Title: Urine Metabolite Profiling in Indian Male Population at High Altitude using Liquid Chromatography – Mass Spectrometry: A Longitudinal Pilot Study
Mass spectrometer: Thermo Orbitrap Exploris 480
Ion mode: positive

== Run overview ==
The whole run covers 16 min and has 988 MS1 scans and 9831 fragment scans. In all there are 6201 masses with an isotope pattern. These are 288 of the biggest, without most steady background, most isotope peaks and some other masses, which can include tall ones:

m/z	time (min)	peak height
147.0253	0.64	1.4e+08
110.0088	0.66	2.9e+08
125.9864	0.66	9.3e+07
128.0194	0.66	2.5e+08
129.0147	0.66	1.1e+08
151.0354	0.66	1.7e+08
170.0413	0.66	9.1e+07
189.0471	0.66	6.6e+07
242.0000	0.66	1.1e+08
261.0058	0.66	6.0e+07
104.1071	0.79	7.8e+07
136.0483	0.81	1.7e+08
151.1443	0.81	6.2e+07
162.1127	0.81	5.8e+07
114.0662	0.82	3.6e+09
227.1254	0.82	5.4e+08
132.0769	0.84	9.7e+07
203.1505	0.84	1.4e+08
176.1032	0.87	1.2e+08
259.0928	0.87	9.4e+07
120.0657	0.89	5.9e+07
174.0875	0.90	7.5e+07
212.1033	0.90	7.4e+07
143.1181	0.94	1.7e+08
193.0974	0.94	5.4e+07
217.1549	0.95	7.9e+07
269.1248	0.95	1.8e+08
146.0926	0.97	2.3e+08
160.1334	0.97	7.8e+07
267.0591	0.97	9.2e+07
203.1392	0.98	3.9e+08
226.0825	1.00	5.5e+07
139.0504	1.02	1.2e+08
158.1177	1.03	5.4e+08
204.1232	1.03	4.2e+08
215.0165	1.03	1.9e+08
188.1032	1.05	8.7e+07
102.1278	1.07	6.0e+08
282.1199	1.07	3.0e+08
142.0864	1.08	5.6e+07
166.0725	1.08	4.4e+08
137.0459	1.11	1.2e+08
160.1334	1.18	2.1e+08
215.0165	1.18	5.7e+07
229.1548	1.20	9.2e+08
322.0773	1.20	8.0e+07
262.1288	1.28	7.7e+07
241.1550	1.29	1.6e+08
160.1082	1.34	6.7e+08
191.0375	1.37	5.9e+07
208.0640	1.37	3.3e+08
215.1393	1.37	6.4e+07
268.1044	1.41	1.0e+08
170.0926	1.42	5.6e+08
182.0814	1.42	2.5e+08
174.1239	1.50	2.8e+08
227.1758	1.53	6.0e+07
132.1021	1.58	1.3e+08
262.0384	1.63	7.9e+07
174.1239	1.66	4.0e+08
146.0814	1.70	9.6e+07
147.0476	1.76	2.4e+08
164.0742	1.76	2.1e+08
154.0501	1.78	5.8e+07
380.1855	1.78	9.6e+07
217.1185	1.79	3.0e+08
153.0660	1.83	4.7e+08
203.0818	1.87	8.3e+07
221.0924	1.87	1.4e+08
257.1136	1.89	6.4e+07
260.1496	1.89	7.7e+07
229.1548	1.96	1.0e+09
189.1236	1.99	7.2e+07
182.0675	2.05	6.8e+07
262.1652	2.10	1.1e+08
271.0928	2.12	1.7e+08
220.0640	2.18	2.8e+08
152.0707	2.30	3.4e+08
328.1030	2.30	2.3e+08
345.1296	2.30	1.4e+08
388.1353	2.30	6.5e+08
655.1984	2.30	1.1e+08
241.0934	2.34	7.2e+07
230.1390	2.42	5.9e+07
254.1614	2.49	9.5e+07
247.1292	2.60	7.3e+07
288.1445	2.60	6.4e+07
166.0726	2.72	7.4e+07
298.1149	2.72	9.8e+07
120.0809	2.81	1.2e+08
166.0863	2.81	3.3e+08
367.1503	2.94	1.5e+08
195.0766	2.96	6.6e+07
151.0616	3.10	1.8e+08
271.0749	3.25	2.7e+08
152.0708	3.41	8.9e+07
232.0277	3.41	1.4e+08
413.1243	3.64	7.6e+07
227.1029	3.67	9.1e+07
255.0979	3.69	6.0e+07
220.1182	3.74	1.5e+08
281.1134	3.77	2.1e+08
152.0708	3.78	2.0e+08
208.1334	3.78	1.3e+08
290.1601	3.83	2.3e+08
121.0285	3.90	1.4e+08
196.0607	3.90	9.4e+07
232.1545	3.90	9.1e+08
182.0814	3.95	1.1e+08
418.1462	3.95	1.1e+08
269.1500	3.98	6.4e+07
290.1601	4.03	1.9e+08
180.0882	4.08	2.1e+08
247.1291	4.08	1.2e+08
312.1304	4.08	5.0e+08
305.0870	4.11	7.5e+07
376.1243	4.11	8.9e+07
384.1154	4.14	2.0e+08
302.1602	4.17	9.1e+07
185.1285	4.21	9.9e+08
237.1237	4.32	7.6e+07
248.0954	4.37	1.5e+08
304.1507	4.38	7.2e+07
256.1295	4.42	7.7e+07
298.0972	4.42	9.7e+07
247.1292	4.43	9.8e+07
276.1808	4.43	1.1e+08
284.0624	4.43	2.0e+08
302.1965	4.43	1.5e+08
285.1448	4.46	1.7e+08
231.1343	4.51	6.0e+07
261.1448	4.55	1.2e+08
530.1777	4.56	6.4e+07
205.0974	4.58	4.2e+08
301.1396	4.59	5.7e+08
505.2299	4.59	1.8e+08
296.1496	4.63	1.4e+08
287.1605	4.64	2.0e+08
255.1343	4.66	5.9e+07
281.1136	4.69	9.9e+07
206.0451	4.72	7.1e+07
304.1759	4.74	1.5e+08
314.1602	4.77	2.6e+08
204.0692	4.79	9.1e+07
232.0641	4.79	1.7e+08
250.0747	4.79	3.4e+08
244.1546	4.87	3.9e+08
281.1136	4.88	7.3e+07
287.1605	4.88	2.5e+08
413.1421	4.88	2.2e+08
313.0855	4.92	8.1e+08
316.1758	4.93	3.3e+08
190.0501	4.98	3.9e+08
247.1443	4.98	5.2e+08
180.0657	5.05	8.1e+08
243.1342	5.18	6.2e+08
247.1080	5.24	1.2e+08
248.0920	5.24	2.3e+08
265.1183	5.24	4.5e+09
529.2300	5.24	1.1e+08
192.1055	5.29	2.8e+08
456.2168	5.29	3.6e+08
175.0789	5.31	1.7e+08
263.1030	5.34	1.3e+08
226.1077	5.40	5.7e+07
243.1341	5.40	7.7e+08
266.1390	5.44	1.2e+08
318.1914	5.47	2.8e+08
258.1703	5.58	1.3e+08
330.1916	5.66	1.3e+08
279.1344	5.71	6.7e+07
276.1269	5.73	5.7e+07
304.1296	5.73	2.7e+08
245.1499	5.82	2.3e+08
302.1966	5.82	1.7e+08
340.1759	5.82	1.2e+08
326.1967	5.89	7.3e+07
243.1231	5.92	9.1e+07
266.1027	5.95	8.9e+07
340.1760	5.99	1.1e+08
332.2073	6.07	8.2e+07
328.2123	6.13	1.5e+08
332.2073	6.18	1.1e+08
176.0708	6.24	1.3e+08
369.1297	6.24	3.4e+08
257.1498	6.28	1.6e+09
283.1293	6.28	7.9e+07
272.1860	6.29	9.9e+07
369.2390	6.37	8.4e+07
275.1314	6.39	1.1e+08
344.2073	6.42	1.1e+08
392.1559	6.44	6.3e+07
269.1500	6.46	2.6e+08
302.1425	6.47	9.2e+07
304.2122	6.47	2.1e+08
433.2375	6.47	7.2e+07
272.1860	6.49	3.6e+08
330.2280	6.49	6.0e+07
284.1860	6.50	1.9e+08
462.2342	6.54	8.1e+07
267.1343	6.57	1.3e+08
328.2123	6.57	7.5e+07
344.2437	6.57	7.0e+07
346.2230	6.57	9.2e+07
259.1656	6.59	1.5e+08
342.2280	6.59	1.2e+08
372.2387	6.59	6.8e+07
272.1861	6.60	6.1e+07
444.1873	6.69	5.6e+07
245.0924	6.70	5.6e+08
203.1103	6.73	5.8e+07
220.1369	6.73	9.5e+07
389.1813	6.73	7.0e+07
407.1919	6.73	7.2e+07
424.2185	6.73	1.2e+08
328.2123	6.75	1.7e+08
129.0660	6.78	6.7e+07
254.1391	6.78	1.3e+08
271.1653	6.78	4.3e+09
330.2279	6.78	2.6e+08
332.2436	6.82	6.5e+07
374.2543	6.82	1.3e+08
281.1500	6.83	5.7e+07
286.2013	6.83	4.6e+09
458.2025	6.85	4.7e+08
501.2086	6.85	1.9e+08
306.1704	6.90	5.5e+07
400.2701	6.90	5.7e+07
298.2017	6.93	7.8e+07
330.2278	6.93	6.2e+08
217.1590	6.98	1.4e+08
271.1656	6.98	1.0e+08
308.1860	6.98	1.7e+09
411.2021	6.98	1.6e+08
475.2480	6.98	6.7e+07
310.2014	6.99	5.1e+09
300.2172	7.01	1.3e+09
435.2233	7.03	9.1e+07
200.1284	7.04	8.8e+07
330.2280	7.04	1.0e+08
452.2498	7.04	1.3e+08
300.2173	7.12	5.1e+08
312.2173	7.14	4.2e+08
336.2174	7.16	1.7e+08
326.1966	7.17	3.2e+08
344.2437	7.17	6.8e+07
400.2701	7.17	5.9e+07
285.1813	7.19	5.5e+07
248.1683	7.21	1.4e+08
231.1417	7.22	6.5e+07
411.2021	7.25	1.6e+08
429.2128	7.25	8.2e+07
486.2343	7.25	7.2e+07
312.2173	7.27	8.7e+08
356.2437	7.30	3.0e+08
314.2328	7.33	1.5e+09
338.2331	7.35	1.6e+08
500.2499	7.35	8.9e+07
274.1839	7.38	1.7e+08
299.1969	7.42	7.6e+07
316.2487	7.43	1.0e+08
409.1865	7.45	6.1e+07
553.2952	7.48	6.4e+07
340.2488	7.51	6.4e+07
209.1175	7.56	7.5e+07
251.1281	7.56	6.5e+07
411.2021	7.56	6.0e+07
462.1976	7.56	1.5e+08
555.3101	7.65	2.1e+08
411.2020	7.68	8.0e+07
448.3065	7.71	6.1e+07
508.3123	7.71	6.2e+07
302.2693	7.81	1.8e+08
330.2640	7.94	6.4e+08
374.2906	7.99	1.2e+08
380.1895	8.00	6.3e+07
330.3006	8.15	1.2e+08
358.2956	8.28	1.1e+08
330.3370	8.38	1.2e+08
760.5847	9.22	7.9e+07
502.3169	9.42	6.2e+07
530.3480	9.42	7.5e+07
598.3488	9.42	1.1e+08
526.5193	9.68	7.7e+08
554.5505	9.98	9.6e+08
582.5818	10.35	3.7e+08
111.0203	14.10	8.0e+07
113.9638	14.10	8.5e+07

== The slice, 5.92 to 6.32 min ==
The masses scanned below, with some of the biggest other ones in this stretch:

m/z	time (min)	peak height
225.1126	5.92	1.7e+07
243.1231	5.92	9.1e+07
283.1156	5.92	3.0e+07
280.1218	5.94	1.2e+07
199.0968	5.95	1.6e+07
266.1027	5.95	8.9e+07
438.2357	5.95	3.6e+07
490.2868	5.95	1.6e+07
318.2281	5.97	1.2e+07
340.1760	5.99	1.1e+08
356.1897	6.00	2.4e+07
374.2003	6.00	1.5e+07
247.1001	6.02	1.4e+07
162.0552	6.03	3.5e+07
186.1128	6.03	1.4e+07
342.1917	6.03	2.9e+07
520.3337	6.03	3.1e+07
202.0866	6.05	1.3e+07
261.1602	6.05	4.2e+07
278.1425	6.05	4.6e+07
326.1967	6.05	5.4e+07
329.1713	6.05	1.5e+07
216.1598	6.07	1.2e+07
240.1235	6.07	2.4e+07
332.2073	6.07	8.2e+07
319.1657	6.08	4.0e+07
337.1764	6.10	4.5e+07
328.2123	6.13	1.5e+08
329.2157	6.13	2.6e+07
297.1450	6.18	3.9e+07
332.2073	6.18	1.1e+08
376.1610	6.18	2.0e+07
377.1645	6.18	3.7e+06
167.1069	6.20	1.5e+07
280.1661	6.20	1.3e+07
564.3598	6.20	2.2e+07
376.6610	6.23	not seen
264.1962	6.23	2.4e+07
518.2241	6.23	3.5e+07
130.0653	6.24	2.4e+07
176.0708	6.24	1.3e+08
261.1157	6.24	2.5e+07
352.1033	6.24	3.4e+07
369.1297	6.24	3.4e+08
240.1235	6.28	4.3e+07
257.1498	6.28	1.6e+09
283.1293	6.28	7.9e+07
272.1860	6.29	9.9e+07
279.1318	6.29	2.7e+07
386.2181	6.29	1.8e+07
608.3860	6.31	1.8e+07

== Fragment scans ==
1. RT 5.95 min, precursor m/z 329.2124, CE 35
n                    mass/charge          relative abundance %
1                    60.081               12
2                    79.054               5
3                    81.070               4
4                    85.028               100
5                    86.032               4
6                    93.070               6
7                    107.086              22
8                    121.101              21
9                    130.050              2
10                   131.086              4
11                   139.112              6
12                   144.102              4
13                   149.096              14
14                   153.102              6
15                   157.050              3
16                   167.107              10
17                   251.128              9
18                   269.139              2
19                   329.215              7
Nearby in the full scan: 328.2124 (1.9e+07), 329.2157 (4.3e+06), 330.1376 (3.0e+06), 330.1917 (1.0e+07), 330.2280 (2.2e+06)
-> By mass alone: 167.107 C10H15O2+, 153.102 C8H13N2O+, 149.096 C10H13O+, 139.112 C9H15O+, 121.101 C9H13+, 107.086 C8H11+, 93.070 C7H9+, 85.028 C4H5O2+, 79.054 C6H7+, 60.081 C3H10N+.

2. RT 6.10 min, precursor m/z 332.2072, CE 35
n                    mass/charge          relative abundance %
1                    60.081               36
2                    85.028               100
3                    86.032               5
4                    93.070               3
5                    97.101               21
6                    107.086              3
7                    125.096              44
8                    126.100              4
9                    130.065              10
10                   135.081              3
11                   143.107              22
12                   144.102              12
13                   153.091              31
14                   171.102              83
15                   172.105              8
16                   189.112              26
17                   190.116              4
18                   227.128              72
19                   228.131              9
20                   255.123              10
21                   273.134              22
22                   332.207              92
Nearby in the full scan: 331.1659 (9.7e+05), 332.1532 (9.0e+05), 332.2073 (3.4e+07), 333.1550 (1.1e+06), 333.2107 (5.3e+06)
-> acylcarnitine; CAR 9:1;O2; C16H29NO6; [M+H]+. The places of the oxygens and of any double bond are not determined.
Assigned peaks:
- 60.081: C3H10N+
- 85.028: C4H5O2+
- 97.101: C7H13+
- 125.096: C8H13O+
- 130.065: C9H8N+
- 143.107: C8H15O2+ loss of C8H15NO4
- 144.102: C7H14NO2+ loss of C9H16O4
- 153.091: C9H13O2+ loss of C7H17NO4
- 171.102: C9H15O3+ loss of C7H15NO3
- 189.112: C9H17O4+ loss of C7H13NO2
- 227.128: C12H19O4+ loss of C4H11NO2
- 255.123: C13H19O5+
- 273.134: C13H21O6+ loss of C3H9N
- 332.207: precursor

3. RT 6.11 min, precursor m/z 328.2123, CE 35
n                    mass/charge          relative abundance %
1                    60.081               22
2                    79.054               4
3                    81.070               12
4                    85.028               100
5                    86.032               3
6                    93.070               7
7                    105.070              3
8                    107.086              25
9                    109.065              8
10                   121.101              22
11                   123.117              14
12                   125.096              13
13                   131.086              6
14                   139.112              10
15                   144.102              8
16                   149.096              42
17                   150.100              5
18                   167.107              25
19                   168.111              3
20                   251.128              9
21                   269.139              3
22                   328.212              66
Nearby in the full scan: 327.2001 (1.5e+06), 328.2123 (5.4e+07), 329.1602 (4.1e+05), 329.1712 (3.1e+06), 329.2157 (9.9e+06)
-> CAR 10:2;O, C17H29NO5, [M+H]+; acylcarnitine by its class-specific fragments.
Assigned peaks:
- 60.081: C3H10N+
- 79.054: C6H7+
- 81.070: C6H9+
- 85.028: C4H5O2+
- 93.070: C7H9+
- 107.086: C8H11+
- 109.065: C7H9O+
- 121.101: C9H13+
- 123.117: C9H15+
- 125.096: C8H13O+
- 131.086: C10H11+
- 139.112: C9H15O+ loss of C8H15NO4
- 144.102: C7H14NO2+ loss of C10H16O3
- 149.096: C10H13O+ loss of C7H17NO4
- 167.107: C10H15O2+ loss of C7H15NO3
- 251.128: C14H19O4+
- 328.212: precursor

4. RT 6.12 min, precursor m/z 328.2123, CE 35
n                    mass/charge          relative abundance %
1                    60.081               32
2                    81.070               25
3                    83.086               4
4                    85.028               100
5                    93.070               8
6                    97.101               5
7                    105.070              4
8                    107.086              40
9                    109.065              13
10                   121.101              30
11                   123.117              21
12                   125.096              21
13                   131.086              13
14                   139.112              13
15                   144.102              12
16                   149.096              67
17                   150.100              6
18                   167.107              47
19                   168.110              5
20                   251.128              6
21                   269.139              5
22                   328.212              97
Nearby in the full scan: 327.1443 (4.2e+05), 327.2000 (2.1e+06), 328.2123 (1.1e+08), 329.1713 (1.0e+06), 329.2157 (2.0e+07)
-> CAR 10:2;O, C17H29NO5, [M+H]+; acylcarnitine by its class-specific fragments. The places of the oxygens and of any double bond are not determined.
Assigned peaks:
- 60.081: C3H10N+
- 81.070: C6H9+
- 83.086: C6H11+
- 85.028: C4H5O2+
- 93.070: C7H9+
- 97.101: C7H13+
- 107.086: C8H11+
- 109.065: C7H9O+
- 121.101: C9H13+
- 123.117: C9H15+
- 125.096: C8H13O+
- 131.086: C10H11+
- 139.112: C9H15O+ loss of C8H15NO4
- 144.102: C7H14NO2+ loss of C10H16O3
- 149.096: C10H13O+ loss of C7H17NO4
- 167.107: C10H15O2+ loss of C7H15NO3
- 251.128: C14H19O4+
- 269.139: C14H21O5+ loss of C3H9N
- 328.212: precursor

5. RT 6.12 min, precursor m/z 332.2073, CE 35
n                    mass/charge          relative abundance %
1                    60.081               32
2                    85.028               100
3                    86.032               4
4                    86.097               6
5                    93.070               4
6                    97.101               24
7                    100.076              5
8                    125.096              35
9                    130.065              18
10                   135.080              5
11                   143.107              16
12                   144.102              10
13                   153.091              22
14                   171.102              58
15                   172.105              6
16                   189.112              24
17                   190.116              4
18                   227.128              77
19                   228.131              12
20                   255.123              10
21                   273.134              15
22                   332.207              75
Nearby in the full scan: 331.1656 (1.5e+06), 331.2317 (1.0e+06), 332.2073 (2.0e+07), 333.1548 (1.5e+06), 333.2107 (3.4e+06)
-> CAR 9:1;O2, C16H29NO6, [M+H]+; acylcarnitine by its class-specific fragments. Only the carbons, unsaturation and extra oxygens of the chain are known.
Assigned peaks:
- 60.081: C3H10N+
- 85.028: C4H5O2+
- 86.097: C5H12N+
- 97.101: C7H13+
- 100.076: C5H10NO+
- 125.096: C8H13O+
- 130.065: C9H8N+
- 135.080: C9H11O+
- 143.107: C8H15O2+ loss of C8H15NO4
- 144.102: C7H14NO2+ loss of C9H16O4
- 153.091: C9H13O2+ loss of C7H17NO4
- 171.102: C9H15O3+ loss of C7H15NO3
- 189.112: C9H17O4+ loss of C7H13NO2
- 227.128: C12H19O4+ loss of C4H11NO2
- 255.123: C13H19O5+
- 273.134: C13H21O6+ loss of C3H9N
- 332.207: precursor

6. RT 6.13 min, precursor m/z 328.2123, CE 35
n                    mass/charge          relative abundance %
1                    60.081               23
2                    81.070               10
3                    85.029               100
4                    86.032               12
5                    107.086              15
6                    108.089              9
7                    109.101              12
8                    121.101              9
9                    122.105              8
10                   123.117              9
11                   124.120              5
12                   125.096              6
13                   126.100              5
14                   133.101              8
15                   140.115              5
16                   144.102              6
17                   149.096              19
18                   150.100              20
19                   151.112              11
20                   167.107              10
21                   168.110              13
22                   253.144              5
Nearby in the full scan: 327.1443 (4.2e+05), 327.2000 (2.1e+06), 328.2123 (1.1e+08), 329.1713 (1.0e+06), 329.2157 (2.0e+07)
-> Level 3: CAR 10:2;O | C17H29NO5 | [M+H]+. The places of the oxygens and of any double bond are not determined.
Assigned peaks:
- 60.081: C3H10N+
- 81.070: C6H9+
- 85.029: C4H5O2+
- 107.086: C8H11+
- 109.101: C8H13+
- 121.101: C9H13+
- 123.117: C9H15+
- 125.096: C8H13O+
- 133.101: C10H13+ loss of C7H17NO5
- 144.102: C7H14NO2+ loss of C10H16O3
- 149.096: C10H13O+ loss of C7H17NO4
- 151.112: C10H15O+ loss of C7H15NO4
- 167.107: C10H15O2+ loss of C7H15NO3
- 253.144: C14H21O4+ loss of C3H9NO

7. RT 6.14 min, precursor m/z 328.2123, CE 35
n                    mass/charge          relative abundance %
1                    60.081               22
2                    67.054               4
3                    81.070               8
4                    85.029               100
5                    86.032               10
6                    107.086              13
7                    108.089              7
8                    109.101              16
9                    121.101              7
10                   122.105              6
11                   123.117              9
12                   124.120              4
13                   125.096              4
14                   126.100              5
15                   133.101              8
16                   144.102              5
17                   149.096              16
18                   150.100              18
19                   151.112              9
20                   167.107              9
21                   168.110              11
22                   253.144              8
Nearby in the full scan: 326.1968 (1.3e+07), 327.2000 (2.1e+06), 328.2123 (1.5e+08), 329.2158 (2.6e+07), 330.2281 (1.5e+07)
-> acylcarnitine; CAR 10:2;O; C17H29NO5; [M+H]+. The places of the oxygens and of any double bond are not determined.
Assigned peaks:
- 60.081: C3H10N+
- 67.054: C5H7+
- 81.070: C6H9+
- 85.029: C4H5O2+
- 107.086: C8H11+
- 109.101: C8H13+
- 121.101: C9H13+
- 123.117: C9H15+
- 125.096: C8H13O+
- 133.101: C10H13+ loss of C7H17NO5
- 144.102: C7H14NO2+ loss of C10H16O3
- 149.096: C10H13O+ loss of C7H17NO4
- 151.112: C10H15O+ loss of C7H15NO4
- 167.107: C10H15O2+ loss of C7H15NO3
- 253.144: C14H21O4+ loss of C3H9NO

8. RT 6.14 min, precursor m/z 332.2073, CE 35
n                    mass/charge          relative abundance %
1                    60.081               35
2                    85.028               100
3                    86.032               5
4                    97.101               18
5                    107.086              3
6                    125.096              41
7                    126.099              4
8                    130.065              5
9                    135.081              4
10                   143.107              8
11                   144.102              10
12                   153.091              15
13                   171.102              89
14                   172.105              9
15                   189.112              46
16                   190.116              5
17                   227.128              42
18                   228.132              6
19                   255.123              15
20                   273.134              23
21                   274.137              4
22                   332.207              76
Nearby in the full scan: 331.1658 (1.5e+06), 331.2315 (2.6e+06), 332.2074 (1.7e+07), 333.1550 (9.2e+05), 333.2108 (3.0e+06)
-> Level 3: CAR 9:1;O2 | C16H29NO6 | [M+H]+. Only the carbons, unsaturation and extra oxygens of the chain are known.
Assigned peaks:
- 60.081: C3H10N+
- 85.028: C4H5O2+
- 97.101: C7H13+
- 125.096: C8H13O+
- 130.065: C9H8N+
- 135.081: C9H11O+
- 143.107: C8H15O2+ loss of C8H15NO4
- 144.102: C7H14NO2+ loss of C9H16O4
- 153.091: C9H13O2+ loss of C7H17NO4
- 171.102: C9H15O3+ loss of C7H15NO3
- 189.112: C9H17O4+ loss of C7H13NO2
- 227.128: C12H19O4+ loss of C4H11NO2
- 255.123: C13H19O5+
- 273.134: C13H21O6+ loss of C3H9N
- 332.207: precursor

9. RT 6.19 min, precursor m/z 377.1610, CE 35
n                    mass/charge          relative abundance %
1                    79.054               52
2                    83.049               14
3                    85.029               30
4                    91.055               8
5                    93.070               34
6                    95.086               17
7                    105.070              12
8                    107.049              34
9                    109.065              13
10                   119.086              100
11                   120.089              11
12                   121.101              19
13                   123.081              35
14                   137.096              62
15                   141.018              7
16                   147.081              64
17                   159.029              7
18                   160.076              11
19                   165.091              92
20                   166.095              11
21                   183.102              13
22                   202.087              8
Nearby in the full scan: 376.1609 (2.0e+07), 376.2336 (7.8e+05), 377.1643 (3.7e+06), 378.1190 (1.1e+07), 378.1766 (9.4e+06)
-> Formula candidates: C21H21N4O3+, score 0.60. The first would be C21H20N4O3 as [M+H]+. Under C21H21N4O3+: peaks explained: 202.087 C12H12NO2+, 183.102 C10H15O3+, 165.091 C10H13O2+, 160.076 C10H10NO+, 147.081 C10H11O+, 137.096 C9H13O+, 123.081 C8H11O+, 121.101 C9H13+, 119.086 C9H11+, 109.065 C7H9O+, 107.049 C7H7O+, 105.070 C8H9+, 95.086 C7H11+, 93.070 C7H9+, 91.055 C7H7+, 85.029 C4H5O2+, 83.049 C5H7O+, 79.054 C6H7+.

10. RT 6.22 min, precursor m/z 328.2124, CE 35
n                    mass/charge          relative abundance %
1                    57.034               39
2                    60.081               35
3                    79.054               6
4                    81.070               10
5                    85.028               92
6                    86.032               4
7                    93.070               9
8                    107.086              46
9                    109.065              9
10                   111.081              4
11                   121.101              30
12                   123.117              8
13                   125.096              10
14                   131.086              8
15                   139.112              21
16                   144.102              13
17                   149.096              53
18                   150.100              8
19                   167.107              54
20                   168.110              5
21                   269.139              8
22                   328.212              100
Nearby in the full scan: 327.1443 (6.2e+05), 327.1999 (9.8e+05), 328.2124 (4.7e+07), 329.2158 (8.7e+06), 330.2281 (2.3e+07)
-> [M+H]+ of CAR 10:2;O, C17H29NO5 (rule-based lipid annotation).
Assigned peaks:
- 57.034: C3H5O+
- 60.081: C3H10N+
- 79.054: C6H7+
- 81.070: C6H9+
- 85.028: C4H5O2+
- 93.070: C7H9+
- 107.086: C8H11+
- 109.065: C7H9O+
- 111.081: C7H11O+
- 121.101: C9H13+
- 123.117: C9H15+
- 125.096: C8H13O+
- 131.086: C10H11+
- 139.112: C9H15O+ loss of C8H15NO4
- 144.102: C7H14NO2+ loss of C10H16O3
- 149.096: C10H13O+ loss of C7H17NO4
- 167.107: C10H15O2+ loss of C7H15NO3
- 269.139: C14H21O5+ loss of C3H9N
- 328.212: precursor

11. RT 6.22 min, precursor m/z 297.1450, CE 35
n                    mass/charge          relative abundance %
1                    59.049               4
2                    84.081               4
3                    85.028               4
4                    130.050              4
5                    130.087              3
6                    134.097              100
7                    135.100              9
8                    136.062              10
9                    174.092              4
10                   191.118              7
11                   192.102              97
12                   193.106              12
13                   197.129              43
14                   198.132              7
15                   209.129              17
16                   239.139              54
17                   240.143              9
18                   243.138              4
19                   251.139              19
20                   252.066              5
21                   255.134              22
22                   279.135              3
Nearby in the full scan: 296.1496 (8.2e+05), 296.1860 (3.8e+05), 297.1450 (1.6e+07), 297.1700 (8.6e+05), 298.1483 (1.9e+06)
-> Likely formula C14H20N2O5 ([M+H]+, ion C14H21N2O5+). Likely class: Carboxylic acids and derivatives.
Assigned peaks:
- 84.081: C5H10N+
- 134.097: C9H12N+ loss of C5H9NO5
- 191.118: C11H15N2O+ loss of C3H6O4
- 192.102: C11H14NO2+ loss of C3H7NO3
- 197.129: C10H17N2O2+ loss of C4H4O3
- 209.129: C11H17N2O2+ loss of C3H4O3
- 239.139: C12H19N2O3+ loss of C2H2O2
- 251.139: C13H19N2O3+ loss of CH2O2
- 255.134: C12H19N2O4+ loss of C2H2O
Possible structures for C14H20N2O5 [M+H]+ (probability):
- CC(=O)NC(CCCCn1cccc1C(=O)CO)C(=O)O (in silico) (11%)
- CC(=O)NC(CCCCn1c(C=O)ccc1CO)C(=O)O (in silico) (3%)
- not listed (86%)

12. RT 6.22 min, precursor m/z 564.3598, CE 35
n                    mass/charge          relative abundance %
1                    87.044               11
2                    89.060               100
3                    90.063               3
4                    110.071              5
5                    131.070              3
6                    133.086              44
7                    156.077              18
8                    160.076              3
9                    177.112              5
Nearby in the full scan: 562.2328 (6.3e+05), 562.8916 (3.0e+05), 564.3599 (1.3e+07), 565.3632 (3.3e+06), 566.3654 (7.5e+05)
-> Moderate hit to dodecaethylene glycol, OCCOCCOCCOCCOCCOCCOCCOCCOCCOCCOCCOCCO; C24H50O13 as [M+NH4]+. The formula is firmer than the structure.
Assigned peaks:
- 87.044: C4H7O2+
- 89.060: C4H9O2+
- 131.070: C6H11O3+
- 133.086: C6H13O3+
- 177.112: C8H17O4+

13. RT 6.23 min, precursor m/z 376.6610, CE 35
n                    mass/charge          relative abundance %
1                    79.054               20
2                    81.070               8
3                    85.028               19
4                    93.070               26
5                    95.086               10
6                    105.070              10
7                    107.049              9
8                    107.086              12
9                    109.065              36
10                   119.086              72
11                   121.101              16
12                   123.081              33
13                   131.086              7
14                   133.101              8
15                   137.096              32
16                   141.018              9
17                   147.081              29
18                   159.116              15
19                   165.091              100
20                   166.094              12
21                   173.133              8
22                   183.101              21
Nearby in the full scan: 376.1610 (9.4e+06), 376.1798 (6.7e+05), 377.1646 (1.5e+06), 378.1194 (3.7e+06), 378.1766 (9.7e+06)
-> By mass alone: 173.133 C13H17+, 165.091 C10H13O2+, 141.018 C6H5O4+, 137.096 C9H13O+, 133.101 C10H13+, 131.086 C10H11+, 123.081 C8H11O+, 121.101 C9H13+, 119.086 C9H11+, 109.065 C7H9O+, 107.086 C8H11+, 107.049 C7H7O+, 105.070 C8H9+, 95.086 C7H11+, 93.070 C7H9+, 85.028 C4H5O2+, 81.070 C6H9+, 79.054 C6H7+.

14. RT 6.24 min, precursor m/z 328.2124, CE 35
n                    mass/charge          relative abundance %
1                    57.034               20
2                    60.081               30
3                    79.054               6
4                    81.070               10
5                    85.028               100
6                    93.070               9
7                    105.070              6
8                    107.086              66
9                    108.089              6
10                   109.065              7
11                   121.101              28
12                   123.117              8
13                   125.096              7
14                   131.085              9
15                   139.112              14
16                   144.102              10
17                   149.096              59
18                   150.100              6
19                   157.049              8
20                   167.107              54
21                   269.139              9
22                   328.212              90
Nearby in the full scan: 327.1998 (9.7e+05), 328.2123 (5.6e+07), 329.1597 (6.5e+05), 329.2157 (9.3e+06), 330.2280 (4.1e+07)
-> Level 3: CAR 10:2;O | C17H29NO5 | [M+H]+. The places of the oxygens and of any double bond are not determined.
Assigned peaks:
- 57.034: C3H5O+
- 60.081: C3H10N+
- 79.054: C6H7+
- 81.070: C6H9+
- 85.028: C4H5O2+
- 93.070: C7H9+
- 105.070: C8H9+
- 107.086: C8H11+
- 109.065: C7H9O+
- 121.101: C9H13+
- 123.117: C9H15+
- 125.096: C8H13O+
- 131.085: C10H11+
- 139.112: C9H15O+ loss of C8H15NO4
- 144.102: C7H14NO2+ loss of C10H16O3
- 149.096: C10H13O+ loss of C7H17NO4
- 157.049: C7H9O4+ loss of C10H21NO
- 167.107: C10H15O2+ loss of C7H15NO3
- 269.139: C14H21O5+ loss of C3H9N
- 328.212: precursor

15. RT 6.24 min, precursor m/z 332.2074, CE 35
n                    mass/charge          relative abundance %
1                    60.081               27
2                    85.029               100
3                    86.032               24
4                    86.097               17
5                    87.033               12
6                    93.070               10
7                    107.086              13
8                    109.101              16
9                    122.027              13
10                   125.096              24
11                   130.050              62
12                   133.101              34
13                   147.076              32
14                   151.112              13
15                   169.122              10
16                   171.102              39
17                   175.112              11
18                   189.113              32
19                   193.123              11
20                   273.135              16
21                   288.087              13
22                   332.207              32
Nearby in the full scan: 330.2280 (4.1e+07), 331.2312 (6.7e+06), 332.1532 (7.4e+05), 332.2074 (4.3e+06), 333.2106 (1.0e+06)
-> acylcarnitine; CAR 9:1;O2; C16H29NO6; [M+H]+.
Assigned peaks:
- 60.081: C3H10N+
- 85.029: C4H5O2+
- 86.097: C5H12N+
- 93.070: C7H9+
- 107.086: C8H11+
- 109.101: C8H13+
- 125.096: C8H13O+
- 130.050: C5H8NO3+
- 133.101: C10H13+
- 151.112: C10H15O+ loss of C6H15NO5
- 169.122: C10H17O2+ loss of C6H13NO4
- 171.102: C9H15O3+ loss of C7H15NO3
- 175.112: C12H15O+
- 189.113: C9H17O4+ loss of C7H13NO2
- 332.207: precursor

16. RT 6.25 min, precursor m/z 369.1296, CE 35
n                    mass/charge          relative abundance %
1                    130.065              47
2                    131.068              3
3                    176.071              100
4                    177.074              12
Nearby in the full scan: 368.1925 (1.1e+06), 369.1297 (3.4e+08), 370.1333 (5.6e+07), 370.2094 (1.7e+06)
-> Likely formula C16H17NO8 ([M+NH4]+, ion C16H21N2O8+).
Assigned peaks:
- 130.065: C9H8N+
- 176.071: C10H10NO2+ loss of C6H11NO6
Possible structures for C16H17NO8 [M+NH4]+ (probability):
- O=C(O)Cc1cn(C2OC(C(=O)O)C(O)C(O)C2O)c2ccccc12 (in silico) (13%)
- Indolylacetylglucuronide, O=C(Cc1c[nH]c2ccccc12)OC1OC(C(=O)O)C(O)C(O)C1O (5%)
- not listed (82%)

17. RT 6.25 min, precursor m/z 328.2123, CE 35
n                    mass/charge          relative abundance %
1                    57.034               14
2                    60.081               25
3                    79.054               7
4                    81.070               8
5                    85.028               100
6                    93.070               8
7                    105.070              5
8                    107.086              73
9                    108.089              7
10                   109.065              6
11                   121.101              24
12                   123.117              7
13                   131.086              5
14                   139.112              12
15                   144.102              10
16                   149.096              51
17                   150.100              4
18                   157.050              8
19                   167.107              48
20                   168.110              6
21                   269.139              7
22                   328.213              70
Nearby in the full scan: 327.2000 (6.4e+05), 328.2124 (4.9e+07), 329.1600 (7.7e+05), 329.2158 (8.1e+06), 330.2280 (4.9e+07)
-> Level 3: CAR 10:2;O | C17H29NO5 | [M+H]+.
Assigned peaks:
- 57.034: C3H5O+
- 60.081: C3H10N+
- 79.054: C6H7+
- 81.070: C6H9+
- 85.028: C4H5O2+
- 93.070: C7H9+
- 105.070: C8H9+
- 107.086: C8H11+
- 109.065: C7H9O+
- 121.101: C9H13+
- 123.117: C9H15+
- 131.086: C10H11+
- 139.112: C9H15O+ loss of C8H15NO4
- 144.102: C7H14NO2+ loss of C10H16O3
- 149.096: C10H13O+ loss of C7H17NO4
- 157.050: C7H9O4+ loss of C10H21NO
- 167.107: C10H15O2+ loss of C7H15NO3
- 269.139: C14H21O5+ loss of C3H9N
- 328.213: precursor

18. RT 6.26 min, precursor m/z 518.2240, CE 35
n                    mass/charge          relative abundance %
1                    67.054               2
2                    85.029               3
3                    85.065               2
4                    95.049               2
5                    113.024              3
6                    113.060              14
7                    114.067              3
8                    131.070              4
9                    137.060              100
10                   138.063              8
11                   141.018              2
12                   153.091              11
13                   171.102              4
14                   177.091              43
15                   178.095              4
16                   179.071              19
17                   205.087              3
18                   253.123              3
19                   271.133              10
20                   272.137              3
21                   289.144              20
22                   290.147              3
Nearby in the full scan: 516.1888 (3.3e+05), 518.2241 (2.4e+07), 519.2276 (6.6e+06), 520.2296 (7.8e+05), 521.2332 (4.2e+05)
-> Likely formula C23H32O12 ([M+NH4]+, ion C23H36NO12+).
Assigned peaks:
- 113.060: C6H9O2+
- 131.070: C6H11O3+
- 137.060: C8H9O2+
- 153.091: C9H13O2+
- 177.091: C11H13O2+
- 179.071: C10H11O3+
- 271.133: C17H19O3+
- 289.144: C17H21O4+

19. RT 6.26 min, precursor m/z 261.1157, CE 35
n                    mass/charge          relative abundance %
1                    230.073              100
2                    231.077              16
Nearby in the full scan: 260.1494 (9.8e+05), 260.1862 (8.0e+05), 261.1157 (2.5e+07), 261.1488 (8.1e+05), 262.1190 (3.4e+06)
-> Likely 3-(4-chlorophenyl)-N-methyl-3-pyridin-2-ylpropan-1-amine, CNCCC(c1ccc(Cl)cc1)c1ccccn1 (C15H17ClN2, [M+H]+).
Assigned peaks:
- 230.073: C14H13ClN+ loss of CH5N
Possible structures for C15H17ClN2 [M+H]+ (probability):
- 3-(4-chlorophenyl)-N-methyl-3-pyridin-2-ylpropan-1-amine, CNCCC(c1ccc(Cl)cc1)c1ccccn1 (73%)
- not listed (27%)

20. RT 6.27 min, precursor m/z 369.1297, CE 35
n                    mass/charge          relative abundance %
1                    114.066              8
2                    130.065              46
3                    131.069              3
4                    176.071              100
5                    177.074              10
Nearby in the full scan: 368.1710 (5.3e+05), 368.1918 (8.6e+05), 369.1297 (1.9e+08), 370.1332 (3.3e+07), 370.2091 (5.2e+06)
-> Likely formula C16H17NO8 ([M+NH4]+, ion C16H21N2O8+).
Assigned peaks:
- 130.065: C9H8N+
- 176.071: C10H10NO2+ loss of C6H11NO6
Possible structures for C16H17NO8 [M+NH4]+ (probability):
- O=C(O)Cc1cn(C2OC(C(=O)O)C(O)C(O)C2O)c2ccccc12 (in silico) (13%)
- Indolylacetylglucuronide, O=C(Cc1c[nH]c2ccccc12)OC1OC(C(=O)O)C(O)C(O)C1O (5%)
- not listed (82%)

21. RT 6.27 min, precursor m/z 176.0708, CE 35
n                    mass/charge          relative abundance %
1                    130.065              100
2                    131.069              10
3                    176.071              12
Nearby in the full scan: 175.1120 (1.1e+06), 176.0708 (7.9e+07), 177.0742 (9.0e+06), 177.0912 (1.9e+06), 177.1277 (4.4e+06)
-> Comes out with scan 16, which has this ion among its fragments, so it may be a piece broken off in the ion source. Without that clue: Likely formula C10H9NO2 ([M+H]+, ion C10H10NO2+).
Assigned peaks:
- 130.065: C9H8N+ loss of CH2O2
- 176.071: precursor

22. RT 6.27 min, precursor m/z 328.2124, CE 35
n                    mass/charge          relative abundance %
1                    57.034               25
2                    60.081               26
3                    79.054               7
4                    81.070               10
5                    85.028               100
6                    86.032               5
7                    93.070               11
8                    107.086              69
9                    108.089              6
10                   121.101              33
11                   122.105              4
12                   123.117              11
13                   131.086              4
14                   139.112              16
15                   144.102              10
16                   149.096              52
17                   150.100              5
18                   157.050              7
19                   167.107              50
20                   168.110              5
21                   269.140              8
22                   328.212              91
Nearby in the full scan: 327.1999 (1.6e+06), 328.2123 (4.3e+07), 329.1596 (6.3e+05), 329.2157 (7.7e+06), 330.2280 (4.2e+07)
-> Lipid: CAR 10:2;O (C17H29NO5, [M+H]+). Only the carbons, unsaturation and extra oxygens of the chain are known.
Assigned peaks:
- 57.034: C3H5O+
- 60.081: C3H10N+
- 79.054: C6H7+
- 81.070: C6H9+
- 85.028: C4H5O2+
- 93.070: C7H9+
- 107.086: C8H11+
- 121.101: C9H13+
- 123.117: C9H15+
- 139.112: C9H15O+ loss of C8H15NO4
- 144.102: C7H14NO2+ loss of C10H16O3
- 149.096: C10H13O+ loss of C7H17NO4
- 157.050: C7H9O4+ loss of C10H21NO
- 167.107: C10H15O2+ loss of C7H15NO3
- 269.140: C14H21O5+ loss of C3H9N
- 328.212: precursor

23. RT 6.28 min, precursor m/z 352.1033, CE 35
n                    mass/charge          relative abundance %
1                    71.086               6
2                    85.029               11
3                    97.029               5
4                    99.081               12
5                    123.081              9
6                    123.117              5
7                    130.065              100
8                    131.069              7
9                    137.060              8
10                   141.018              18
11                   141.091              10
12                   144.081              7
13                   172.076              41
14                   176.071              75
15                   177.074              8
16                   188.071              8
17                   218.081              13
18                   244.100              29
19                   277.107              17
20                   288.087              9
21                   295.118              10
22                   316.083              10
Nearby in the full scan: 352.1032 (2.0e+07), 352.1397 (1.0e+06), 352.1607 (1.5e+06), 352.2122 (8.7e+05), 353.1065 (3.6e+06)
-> Likely formula C16H17NO8 ([M+H]+, ion C16H18NO8+).
Assigned peaks:
- 71.086: C5H11+
- 85.029: C4H5O2+
- 97.029: C5H5O2+
- 99.081: C6H11O+
- 123.081: C8H11O+
- 130.065: C9H8N+
- 137.060: C8H9O2+
- 141.018: C6H5O4+
- 141.091: C8H13O2+
- 144.081: C10H10N+
- 172.076: C11H10NO+ loss of C5H8O7
- 176.071: C10H10NO2+ loss of C6H8O6
- 188.071: C11H10NO2+ loss of C5H8O6
- 218.081: C12H12NO3+ loss of C4H6O5
- 277.107: C15H17O5+ loss of CHNO3
- 288.087: C15H14NO5+ loss of CH2O2 + H2O
- 316.083: C16H14NO6+ loss of 2 H2O
Possible structures for C16H17NO8 [M+H]+ (probability):
- O=C(O)Cc1cn(C2OC(C(=O)O)C(O)C(O)C2O)c2ccccc12 (in silico) (15%)
- Indolylacetylglucuronide, O=C(Cc1c[nH]c2ccccc12)OC1OC(C(=O)O)C(O)C(O)C1O (3%)
- not listed (82%)

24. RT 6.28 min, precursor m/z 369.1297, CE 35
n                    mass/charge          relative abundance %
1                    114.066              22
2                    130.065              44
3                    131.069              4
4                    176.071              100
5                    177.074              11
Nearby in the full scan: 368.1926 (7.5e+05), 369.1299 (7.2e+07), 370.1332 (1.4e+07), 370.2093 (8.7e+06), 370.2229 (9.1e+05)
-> Likely formula C16H17NO8 ([M+NH4]+, ion C16H21N2O8+).
Assigned peaks:
- 130.065: C9H8N+
- 176.071: C10H10NO2+ loss of C6H11NO6
Possible structures for C16H17NO8 [M+NH4]+ (probability):
- Indolylacetylglucuronide, O=C(Cc1c[nH]c2ccccc12)OC1OC(C(=O)O)C(O)C(O)C1O (17%)
- O=C(O)Cc1cn(C2OC(C(=O)O)C(O)C(O)C2O)c2ccccc12 (in silico) (7%)
- not listed (76%)

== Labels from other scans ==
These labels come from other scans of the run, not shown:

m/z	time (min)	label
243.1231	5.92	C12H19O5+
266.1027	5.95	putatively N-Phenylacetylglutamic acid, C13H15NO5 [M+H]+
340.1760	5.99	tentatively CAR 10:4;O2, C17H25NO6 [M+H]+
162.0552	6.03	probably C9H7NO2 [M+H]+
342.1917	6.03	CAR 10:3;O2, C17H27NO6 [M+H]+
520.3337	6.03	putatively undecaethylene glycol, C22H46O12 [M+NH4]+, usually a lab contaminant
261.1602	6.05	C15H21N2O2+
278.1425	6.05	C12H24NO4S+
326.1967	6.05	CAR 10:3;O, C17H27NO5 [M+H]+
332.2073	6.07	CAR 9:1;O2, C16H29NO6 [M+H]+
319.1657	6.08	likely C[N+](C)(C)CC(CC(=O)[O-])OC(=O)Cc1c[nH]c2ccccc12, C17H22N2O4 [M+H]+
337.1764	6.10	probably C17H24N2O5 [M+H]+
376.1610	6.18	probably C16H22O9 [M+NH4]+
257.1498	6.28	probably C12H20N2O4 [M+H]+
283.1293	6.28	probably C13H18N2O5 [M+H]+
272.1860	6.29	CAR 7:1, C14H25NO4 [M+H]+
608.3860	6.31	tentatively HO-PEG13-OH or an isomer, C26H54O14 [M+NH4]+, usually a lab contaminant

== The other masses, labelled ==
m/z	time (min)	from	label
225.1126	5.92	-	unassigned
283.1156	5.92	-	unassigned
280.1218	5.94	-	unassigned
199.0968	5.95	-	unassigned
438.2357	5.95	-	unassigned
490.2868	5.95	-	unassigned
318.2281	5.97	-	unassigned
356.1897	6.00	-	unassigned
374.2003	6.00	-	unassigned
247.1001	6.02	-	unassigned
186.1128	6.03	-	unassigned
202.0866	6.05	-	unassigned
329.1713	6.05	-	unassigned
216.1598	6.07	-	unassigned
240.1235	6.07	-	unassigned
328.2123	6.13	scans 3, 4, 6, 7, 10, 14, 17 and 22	CAR 10:2;O, C17H29NO5 [M+H]+
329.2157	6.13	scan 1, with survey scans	probably an isotope peak of 328.2123
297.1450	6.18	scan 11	probably C14H20N2O5 [M+H]+
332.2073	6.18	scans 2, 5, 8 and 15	CAR 9:1;O2, C16H29NO6 [M+H]+
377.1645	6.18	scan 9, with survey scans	probably an isotope peak of 376.1610
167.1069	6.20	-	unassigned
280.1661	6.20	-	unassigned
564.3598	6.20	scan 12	tentatively dodecaethylene glycol or an isomer, C24H50O13 [M+NH4]+, usually a lab contaminant
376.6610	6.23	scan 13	unassigned
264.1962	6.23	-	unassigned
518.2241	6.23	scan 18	probably C23H32O12 [M+NH4]+
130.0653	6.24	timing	probably an in-source fragment of the molecule that gives 369.1297 (C16H17NO8)
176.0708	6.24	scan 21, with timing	C10H10NO2+, probably an in-source fragment of the molecule that gives 369.1297 (C16H17NO8)
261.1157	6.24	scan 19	likely 3-(4-chlorophenyl)-N-methyl-3-pyridin-2-ylpropan-1-amine, C15H17ClN2 [M+H]+
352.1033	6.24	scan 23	probably C16H17NO8 [M+H]+
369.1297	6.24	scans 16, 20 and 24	probably C16H17NO8 [M+NH4]+
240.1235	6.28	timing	probably [M+H-NH3]+ of the molecule that gives 257.1498 (C12H20N2O4)
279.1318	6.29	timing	probably [M+Na]+ of the molecule that gives 257.1498 (C12H20N2O4)
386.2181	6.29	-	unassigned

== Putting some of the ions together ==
- At 6.24 min, 3 masses probably come from one molecule, C16H17NO8: 369.1297 [M+NH4]+, 130.0653 fragment and 176.0708 fragment.
- At 6.28 min, 3 masses probably come from one molecule, C12H20N2O4: 257.1498 [M+H]+, 279.1318 [M+Na]+ and 240.1235 [M+H-NH3]+.